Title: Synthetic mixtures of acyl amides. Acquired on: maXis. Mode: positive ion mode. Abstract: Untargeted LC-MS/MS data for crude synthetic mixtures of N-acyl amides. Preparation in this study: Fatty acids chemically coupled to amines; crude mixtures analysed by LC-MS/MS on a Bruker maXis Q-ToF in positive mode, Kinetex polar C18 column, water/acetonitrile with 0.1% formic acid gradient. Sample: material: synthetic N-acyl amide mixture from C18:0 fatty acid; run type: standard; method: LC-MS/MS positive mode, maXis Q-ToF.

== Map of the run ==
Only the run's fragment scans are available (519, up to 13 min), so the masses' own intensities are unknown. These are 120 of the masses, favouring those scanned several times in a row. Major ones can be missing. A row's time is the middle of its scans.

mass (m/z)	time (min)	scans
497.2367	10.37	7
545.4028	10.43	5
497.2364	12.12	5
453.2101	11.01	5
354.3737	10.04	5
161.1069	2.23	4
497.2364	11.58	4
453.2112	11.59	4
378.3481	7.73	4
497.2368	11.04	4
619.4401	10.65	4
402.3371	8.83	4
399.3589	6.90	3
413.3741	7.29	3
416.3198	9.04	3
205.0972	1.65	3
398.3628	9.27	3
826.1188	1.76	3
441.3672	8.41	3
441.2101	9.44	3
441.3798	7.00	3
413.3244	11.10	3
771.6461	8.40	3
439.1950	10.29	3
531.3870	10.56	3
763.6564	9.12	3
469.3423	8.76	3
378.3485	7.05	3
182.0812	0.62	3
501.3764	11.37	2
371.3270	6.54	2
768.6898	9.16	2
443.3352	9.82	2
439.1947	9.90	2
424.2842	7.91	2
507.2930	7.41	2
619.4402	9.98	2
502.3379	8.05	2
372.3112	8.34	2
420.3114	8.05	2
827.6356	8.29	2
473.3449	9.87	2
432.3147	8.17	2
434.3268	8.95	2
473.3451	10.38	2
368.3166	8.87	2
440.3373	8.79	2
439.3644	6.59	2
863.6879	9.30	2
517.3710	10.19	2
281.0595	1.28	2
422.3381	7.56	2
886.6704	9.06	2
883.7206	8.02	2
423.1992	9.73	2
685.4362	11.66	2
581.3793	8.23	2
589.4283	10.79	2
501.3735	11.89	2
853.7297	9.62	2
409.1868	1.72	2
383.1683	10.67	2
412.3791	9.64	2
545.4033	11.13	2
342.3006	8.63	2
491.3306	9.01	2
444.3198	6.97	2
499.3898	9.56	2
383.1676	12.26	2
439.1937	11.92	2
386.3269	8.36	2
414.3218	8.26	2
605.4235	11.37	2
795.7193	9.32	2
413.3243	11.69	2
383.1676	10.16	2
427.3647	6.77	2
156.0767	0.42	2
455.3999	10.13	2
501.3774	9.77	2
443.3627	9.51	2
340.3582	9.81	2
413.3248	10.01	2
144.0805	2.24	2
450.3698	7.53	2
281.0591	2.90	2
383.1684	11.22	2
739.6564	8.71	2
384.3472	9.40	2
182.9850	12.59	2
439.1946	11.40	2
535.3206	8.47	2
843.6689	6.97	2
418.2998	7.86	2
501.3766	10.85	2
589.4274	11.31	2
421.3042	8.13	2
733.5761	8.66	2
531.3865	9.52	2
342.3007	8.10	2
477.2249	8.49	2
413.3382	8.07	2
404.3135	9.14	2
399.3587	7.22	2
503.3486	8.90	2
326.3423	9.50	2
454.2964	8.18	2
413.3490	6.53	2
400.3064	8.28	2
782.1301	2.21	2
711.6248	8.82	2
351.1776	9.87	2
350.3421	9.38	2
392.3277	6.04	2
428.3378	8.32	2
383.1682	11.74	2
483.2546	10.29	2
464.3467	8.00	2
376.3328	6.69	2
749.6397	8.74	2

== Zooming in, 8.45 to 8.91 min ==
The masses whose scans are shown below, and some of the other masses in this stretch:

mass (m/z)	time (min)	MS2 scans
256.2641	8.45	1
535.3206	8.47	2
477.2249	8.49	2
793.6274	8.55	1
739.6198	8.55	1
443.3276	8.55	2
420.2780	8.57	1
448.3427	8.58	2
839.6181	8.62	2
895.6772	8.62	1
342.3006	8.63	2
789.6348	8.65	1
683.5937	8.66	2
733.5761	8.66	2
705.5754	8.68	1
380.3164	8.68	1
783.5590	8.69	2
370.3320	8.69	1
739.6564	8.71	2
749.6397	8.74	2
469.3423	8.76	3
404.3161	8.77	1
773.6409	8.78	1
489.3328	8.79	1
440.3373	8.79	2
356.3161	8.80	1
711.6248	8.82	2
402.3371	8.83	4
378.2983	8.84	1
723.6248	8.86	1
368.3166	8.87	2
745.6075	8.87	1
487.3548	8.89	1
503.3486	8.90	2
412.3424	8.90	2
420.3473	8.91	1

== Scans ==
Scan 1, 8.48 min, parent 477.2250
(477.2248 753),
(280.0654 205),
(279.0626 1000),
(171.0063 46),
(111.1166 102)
Tentatively CC(C)C(=O)OCC(C)(C)C(OC(=O)c1ccccc1C(=O)OCc1ccccc1)C(C)C or a related isomer (C27H34O6, [M+Na]+). (p = 0.55).
Fragment ions:
- 477.2248 precursor
- 279.0626 C15H12NaO4+ (loss of C12H22O2)
- 111.1166 C8H15+

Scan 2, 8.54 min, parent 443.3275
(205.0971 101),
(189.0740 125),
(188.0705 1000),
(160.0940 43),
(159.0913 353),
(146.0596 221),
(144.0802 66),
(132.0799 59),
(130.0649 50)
Neutral formula C27H42N2O3 ([M+H]+); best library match C16:0 N-Acyl Tryptophan, SMILES CCCCCCCCCCCCCCCC(=O)NC(Cc1c[nH]c2ccccc12)C(=O)O. Chain isomers are possible.
Fragment ions:
- 205.0971 C11H13N2O2+
- 188.0705 C11H10NO2+
- 159.0913 C10H11N2+
- 146.0596 C9H8NO+
- 144.0802 C10H10N+
- 132.0799 C9H10N+
- 130.0649 C9H8N+

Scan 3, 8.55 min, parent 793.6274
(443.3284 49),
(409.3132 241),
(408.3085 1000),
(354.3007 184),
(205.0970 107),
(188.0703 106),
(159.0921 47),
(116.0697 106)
Ion formula C44H86N2NaO8+; adduct and structure open. This ion alone may not settle the call. (p = 0.94).
Fragment ions:
- 354.3007 C21H40NO3+
- 205.0970 C11H13N2O2+
- 188.0703 C11H10NO2+
- 159.0921 C10H11N2+
- 116.0697 C5H10NO2+

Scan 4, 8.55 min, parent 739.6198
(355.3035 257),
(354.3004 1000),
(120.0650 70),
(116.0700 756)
Low-mass fragments fit 120.0650 C4H10NO3+, 116.0700 C5H10NO2+. No confident formula. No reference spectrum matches.

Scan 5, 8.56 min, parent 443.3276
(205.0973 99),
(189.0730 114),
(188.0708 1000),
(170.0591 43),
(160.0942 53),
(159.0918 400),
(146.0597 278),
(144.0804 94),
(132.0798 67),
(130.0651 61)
[M+H]+ of C16:0 N-Acyl Tryptophan (C27H42N2O3); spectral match. CCCCCCCCCCCCCCCC(=O)NC(Cc1c[nH]c2ccccc12)C(=O)O Branching and double-bond position are not determined by this spectrum. (Organic acids and derivatives / Carboxylic acids and derivatives).
Fragment ions:
- 205.0973 C11H13N2O2+
- 188.0708 C11H10NO2+
- 170.0591 C11H8NO+
- 159.0918 C10H11N2+
- 146.0597 C9H8NO+
- 144.0804 C10H10N+
- 132.0798 C9H10N+
- 130.0651 C9H8N+

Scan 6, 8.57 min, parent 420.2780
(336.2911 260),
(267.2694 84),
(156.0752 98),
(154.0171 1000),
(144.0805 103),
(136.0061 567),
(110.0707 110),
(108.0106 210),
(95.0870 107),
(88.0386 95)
Low-mass fragments fit 144.0805 C10H10N+, 110.0707 C5H8N3+, 88.0386 C3H6NO2+. No confident formula. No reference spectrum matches.

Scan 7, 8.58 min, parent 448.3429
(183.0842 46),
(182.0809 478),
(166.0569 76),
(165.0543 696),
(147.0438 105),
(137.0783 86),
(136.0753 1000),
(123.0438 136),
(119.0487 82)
Level 2: C27H45NO4 | [M+H]+ | CCCCCCCCCCCCCCCCCC(=O)NC(Cc1ccc(O)cc1)C(=O)O Branching and double-bond position are not determined by this spectrum.
Fragment ions:
- 182.0809 C9H12NO3+
- 165.0543 C9H9O3+
- 147.0438 C9H7O2+
- 136.0753 C8H10NO+
- 119.0487 C8H7O+

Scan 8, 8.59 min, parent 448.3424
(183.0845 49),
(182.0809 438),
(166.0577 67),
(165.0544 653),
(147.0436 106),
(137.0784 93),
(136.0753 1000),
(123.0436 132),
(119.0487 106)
Level 2: C27H45NO4 | [M+H]+ | CCCCCCCCCCCCCCCCCC(=O)NC(Cc1ccc(O)cc1)C(=O)O The spectrum does not place double bonds or branches.
Fragment ions:
- 182.0809 C9H12NO3+
- 165.0544 C9H9O3+
- 147.0436 C9H7O2+
- 136.0753 C8H10NO+
- 119.0487 C8H7O+

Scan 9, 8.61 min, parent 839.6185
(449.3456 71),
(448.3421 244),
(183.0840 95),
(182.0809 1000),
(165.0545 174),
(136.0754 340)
Ion formula C50H83N2O8+; adduct and structure open. (p = 0.96). Class: Carboxylic acids and derivatives.
Fragment ions:
- 448.3421 C27H46NO4+
- 182.0809 C9H12NO3+
- 165.0545 C9H9O3+
- 136.0754 C8H10NO+

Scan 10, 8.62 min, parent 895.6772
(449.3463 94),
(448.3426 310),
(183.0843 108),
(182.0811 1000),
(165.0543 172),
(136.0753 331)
Elutes with scan 7, and the two masses fit one molecule, C27H45NO4, as [M+H]+ there and [2M+H]+ here. From this scan alone: Likely N-Stearoyl tyrosine, CCCCCCCCCCCCCCCCCC(=O)NC(Cc1ccc(O)cc1)C(=O)O or a close isomer (C27H45NO4, [2M+H]+). (p = 0.78). Class: Carboxylic acids and derivatives. This ion alone may not settle the call.
Fragment ions:
- 448.3426 C27H46NO4+
- 182.0811 C9H12NO3+
- 165.0543 C9H9O3+
- 136.0753 C8H10NO+

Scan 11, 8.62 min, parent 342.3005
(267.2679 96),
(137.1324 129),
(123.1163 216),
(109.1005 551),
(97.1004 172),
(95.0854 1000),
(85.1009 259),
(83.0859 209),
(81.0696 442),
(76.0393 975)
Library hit: N-Stearoylglycine; C20H39NO3; [M+H]+; CCCCCCCCCCCCCCCCCC(=O)NCC(=O)O. Branching and double-bond position are not determined by this spectrum. Class: Organic acids and derivatives > Carboxylic acids and derivatives.
Fragment ions:
- 267.2679 C18H35O+ (loss of C2H5NO2)
- 137.1324 C10H17+
- 123.1163 C9H15+
- 109.1005 C8H13+
- 97.1004 C7H13+
- 95.0854 C7H11+
- 85.1009 C6H13+
- 83.0859 C6H11+
- 81.0696 C6H9+
- 76.0393 C2H6NO2+

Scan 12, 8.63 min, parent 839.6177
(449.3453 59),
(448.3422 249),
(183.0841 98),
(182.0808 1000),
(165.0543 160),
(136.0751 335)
Ion formula C50H83N2O8+; adduct and structure open. (p = 0.96).
Fragment ions:
- 448.3422 C27H46NO4+
- 182.0808 C9H12NO3+
- 165.0543 C9H9O3+
- 136.0751 C8H10NO+

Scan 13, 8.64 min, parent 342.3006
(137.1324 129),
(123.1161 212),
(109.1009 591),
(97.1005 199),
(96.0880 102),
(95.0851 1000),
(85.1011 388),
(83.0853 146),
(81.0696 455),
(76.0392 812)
Level 2: N-Stearoylglycine | C20H39NO3 | [M+H]+ | CCCCCCCCCCCCCCCCCC(=O)NCC(=O)O Chain isomers are possible. (Organic acids and derivatives > Carboxylic acids and derivatives).
Fragment ions:
- 137.1324 C10H17+
- 123.1161 C9H15+
- 109.1009 C8H13+
- 97.1005 C7H13+
- 95.0851 C7H11+
- 85.1011 C6H13+
- 83.0853 C6H11+
- 81.0696 C6H9+
- 76.0392 C2H6NO2+

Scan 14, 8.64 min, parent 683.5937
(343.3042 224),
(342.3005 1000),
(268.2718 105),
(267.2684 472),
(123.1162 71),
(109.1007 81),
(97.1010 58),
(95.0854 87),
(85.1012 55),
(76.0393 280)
Appears at about the same time as scan 11, and the two masses fit one molecule, C20H39NO3, as [M+H]+ there and [2M+H]+ here. That would make the ion C40H79N2O6+.
Fragment ions:
- 342.3005 C20H40NO3+
- 267.2684 C18H35O+
- 123.1162 C9H15+
- 109.1007 C8H13+
- 97.1010 C7H13+
- 95.0854 C7H11+
- 85.1012 C6H13+
- 76.0393 C2H6NO2+

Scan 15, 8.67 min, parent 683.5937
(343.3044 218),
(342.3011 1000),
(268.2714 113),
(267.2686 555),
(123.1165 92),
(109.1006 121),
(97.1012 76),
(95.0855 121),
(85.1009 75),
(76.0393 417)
Elutes with scan 11, and the two masses fit one molecule, C20H39NO3, as [M+H]+ there and [2M+H]+ here. The ion is then C40H79N2O6+.
Fragment ions:
- 342.3011 C23H38N2+•
- 123.1165 C9H15+
- 109.1006 C8H13+
- 97.1012 C7H13+
- 95.0855 C7H11+
- 85.1009 C6H13+
- 76.0393 C2H6NO2+

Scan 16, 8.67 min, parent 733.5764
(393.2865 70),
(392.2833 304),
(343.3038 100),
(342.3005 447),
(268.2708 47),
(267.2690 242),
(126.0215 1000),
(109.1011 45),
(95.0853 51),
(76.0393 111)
Low-mass fragments fit 95.0853 C7H11+, 76.0393 C2H6NO2+. No confident formula. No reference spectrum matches.

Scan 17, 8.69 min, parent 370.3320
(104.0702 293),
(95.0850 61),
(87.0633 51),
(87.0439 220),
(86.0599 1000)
Ion formula C22H44NO3+; adduct and structure open. (p = 1.00). Class: Fatty Acyls.
Fragment ions:
- 104.0702 C4H10NO2+
- 95.0850 C7H11+
- 87.0439 C4H7O2+
- 86.0599 C4H8NO+

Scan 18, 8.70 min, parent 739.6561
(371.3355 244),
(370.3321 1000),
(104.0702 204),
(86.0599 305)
Ion formula C44H87N2O6+; adduct and structure open. (p = 0.97).
Fragment ions:
- 370.3321 C25H42N2+•
- 104.0702 C4H10NO2+
- 86.0599 C4H8NO+

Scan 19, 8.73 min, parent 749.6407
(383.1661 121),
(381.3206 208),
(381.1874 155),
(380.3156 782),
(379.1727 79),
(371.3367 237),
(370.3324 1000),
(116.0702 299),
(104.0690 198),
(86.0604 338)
Low-mass fragments fit 116.0702 C5H10NO2+, 86.0604 C4H8NO+. No confident formula. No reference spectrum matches.

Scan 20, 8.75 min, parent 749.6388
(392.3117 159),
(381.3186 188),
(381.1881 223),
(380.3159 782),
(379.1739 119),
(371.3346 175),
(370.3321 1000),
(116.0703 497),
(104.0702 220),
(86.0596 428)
Low-mass fragments fit 116.0703 C5H10NO2+, 104.0702 C4H10NO2+, 86.0596 C4H8NO+. No confident formula. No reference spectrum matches.

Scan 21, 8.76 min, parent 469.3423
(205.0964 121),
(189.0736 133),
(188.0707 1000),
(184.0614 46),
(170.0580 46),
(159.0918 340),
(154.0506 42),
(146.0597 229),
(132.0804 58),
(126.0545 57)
Ion formula C29H45N2O3+; adduct and structure open. (p = 1.00). Class: Carboxylic acids and derivatives.
Fragment ions:
- 205.0964 C11H13N2O2+
- 188.0707 C11H10NO2+
- 159.0918 C10H11N2+
- 146.0597 C9H8NO+
- 132.0804 C9H10N+
- 126.0545 C6H8NO2+

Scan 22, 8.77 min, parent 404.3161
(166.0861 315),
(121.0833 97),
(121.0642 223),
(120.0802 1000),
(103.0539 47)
Ion formula C25H42NO3+; adduct and structure open. (p = 1.00). Class: Carboxylic acids and derivatives.
Fragment ions:
- 166.0861 C9H12NO2+
- 121.0642 C8H9O+
- 120.0802 C8H10N+
- 103.0539 C8H7+

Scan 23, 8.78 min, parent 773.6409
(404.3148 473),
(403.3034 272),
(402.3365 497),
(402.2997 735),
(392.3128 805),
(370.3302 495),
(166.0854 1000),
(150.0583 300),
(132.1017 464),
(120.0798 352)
Low-mass fragments fit 132.1017 C6H14NO2+. No confident formula. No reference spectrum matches.

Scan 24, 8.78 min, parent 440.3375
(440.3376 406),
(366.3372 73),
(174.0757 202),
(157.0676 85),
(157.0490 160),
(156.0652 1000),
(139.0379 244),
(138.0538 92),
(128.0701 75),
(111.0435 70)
Best ion formula, uncertain: C25H46NO5+. (p = 0.54).
Fragment ions:
- 440.3376 precursor
- 174.0757 C7H12NO4+
- 157.0490 C7H9O4+
- 156.0652 C7H10NO3+
- 139.0379 C7H7O3+
- 138.0538 C7H8NO2+
- 128.0701 C6H10NO2+
- 111.0435 C6H7O2+

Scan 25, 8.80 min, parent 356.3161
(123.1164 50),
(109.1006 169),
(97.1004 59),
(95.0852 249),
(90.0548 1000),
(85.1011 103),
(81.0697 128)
Best ion formula, uncertain: C21H42NO3+. (p = 0.86). Class: Carboxylic acids and derivatives. This scan alone may not settle the call.
Fragment ions:
- 123.1164 C9H15+
- 109.1006 C8H13+
- 97.1004 C7H13+
- 95.0852 C7H11+
- 90.0548 C3H8NO2+
- 85.1011 C6H13+
- 81.0697 C6H9+

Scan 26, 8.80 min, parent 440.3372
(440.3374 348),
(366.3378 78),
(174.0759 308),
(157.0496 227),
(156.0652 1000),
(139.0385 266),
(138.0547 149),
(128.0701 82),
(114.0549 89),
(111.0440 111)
Best ion formula, uncertain: C25H46NO5+. (p = 0.54).
Fragment ions:
- 440.3374 precursor
- 174.0759 C7H12NO4+
- 157.0496 C7H9O4+
- 156.0652 C7H10NO3+
- 139.0385 C7H7O3+
- 138.0547 C7H8NO2+
- 128.0701 C6H10NO2+
- 114.0549 C5H8NO2+
- 111.0440 C6H7O2+

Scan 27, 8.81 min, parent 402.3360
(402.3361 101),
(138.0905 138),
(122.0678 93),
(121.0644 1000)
Ion formula C26H44NO2+; adduct and structure open. (p = 1.00). Class: Phenols.
Fragment ions:
- 402.3361 precursor
- 138.0905 C8H12NO+
- 121.0644 C8H9O+

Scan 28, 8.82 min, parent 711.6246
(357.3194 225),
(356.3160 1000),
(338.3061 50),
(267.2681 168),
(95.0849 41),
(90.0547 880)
Best ion formula, uncertain: C42H83N2O6+. (p = 0.82). Class: Carboxylic acids and derivatives.
Fragment ions:
- 356.3160 C21H42NO3+
- 267.2681 C18H35O+
- 95.0849 C7H11+
- 90.0547 C3H8NO2+

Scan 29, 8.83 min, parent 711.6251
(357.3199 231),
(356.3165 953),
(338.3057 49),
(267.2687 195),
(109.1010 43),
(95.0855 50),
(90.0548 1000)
Best ion formula, uncertain: C42H83N2O6+. (p = 0.82). Class: Carboxylic acids and derivatives.
Fragment ions:
- 356.3165 C24H40N2+•
- 338.3057 C21H40NO2+
- 109.1010 C8H13+
- 95.0855 C7H11+
- 90.0548 C3H8NO2+

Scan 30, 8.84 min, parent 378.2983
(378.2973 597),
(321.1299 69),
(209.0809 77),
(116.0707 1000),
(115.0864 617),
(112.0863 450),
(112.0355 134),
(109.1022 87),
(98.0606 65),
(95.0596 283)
Ion formula C21H41NNaO3+; adduct and structure open. This ion alone may not settle the call.

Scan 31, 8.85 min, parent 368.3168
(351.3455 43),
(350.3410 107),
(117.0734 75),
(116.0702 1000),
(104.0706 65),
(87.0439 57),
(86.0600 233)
Likely formula C22H41NO3 ([M+H]+, ion C22H42NO3+). (p = 0.95). Class: Carboxylic acids and derivatives.
Fragment ions:
- 116.0702 C5H10NO2+
- 104.0706 C4H10NO2+
- 87.0439 C4H7O2+
- 86.0600 C4H8NO+

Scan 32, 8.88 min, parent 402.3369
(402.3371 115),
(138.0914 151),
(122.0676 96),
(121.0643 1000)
Likely formula C26H43NO2 ([M+H]+, ion C26H44NO2+). (p = 0.92). Class: Phenols.
Fragment ions:
- 402.3371 precursor
- 138.0914 C8H12NO+
- 121.0643 C8H9O+

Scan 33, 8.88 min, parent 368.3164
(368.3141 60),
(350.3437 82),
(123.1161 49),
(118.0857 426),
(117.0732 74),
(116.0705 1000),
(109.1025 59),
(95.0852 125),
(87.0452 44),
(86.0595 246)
Likely formula C22H41NO3 ([M+H]+, ion C22H42NO3+). (p = 0.96).
Fragment ions:
- 368.3141 precursor
- 123.1161 C9H15+
- 118.0857 C5H12NO2+
- 116.0705 C5H10NO2+
- 95.0852 C7H11+
- 86.0595 C4H8NO+

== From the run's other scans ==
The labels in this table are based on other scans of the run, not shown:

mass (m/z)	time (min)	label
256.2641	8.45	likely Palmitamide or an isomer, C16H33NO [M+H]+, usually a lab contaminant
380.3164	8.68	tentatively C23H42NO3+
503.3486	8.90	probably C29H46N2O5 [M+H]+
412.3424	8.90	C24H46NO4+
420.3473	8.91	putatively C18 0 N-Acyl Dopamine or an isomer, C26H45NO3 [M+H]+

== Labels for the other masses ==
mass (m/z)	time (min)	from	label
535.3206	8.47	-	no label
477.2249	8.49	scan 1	tentatively CC(C)C(=O)OCC(C)(C)C(OC(=O)c1ccccc1C(=O)OCc1ccccc1)C(C)C or an isomer, C27H34O6 [M+Na]+, usually a lab contaminant
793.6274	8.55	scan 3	probably C44H86N2NaO8+
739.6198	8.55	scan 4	no label
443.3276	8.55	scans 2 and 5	putatively C16:0 N-Acyl Tryptophan or an isomer, C27H42N2O3 [M+H]+
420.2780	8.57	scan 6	no label
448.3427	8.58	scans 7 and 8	putatively CCCCCCCCCCCCCCCCCC(=O)NC(Cc1ccc(O)cc1)C(=O)O or an isomer, C27H45NO4 [M+H]+
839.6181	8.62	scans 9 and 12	C50H83N2O8+
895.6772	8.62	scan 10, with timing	likely N-Stearoyl tyrosine or an isomer, C27H45NO4 [2M+H]+, though it may just be [2M+H]+ of the molecule that gives 448.3427 (putatively CCCCCCCCCCCCCCCCCC(=O)NC(Cc1ccc(O)cc1)C(=O)O or an isomer)
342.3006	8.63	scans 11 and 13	putatively N-Stearoylglycine or an isomer, C20H39NO3 [M+H]+
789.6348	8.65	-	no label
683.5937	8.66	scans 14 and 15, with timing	probably [2M+H]+ of the molecule that gives 342.3006 (putatively N-Stearoylglycine or an isomer)
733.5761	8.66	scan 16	no label
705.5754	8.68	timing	probably [2M+Na]+ of the molecule that gives 342.3006 (putatively N-Stearoylglycine or an isomer)
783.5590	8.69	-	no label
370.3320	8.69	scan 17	C22H44NO3+
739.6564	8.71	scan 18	C44H87N2O6+
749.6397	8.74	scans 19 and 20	no label
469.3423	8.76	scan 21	C29H45N2O3+
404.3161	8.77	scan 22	C25H42NO3+
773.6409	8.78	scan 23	no label
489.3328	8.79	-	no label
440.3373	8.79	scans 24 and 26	tentatively C25H46NO5+
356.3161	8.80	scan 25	tentatively C21H42NO3+
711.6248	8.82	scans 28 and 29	tentatively C42H83N2O6+
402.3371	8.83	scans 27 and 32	probably C26H43NO2 [M+H]+
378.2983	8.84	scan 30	probably C21H41NNaO3+
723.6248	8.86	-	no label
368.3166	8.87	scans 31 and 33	probably C22H41NO3 [M+H]+
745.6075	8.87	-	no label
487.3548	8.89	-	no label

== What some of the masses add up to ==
- At 8.63 min, 3 masses probably come from one molecule, putatively N-Stearoylglycine or an isomer (C20H39NO3): 342.3006 [M+H]+, 683.5937 [2M+H]+ and 705.5754 [2M+Na]+.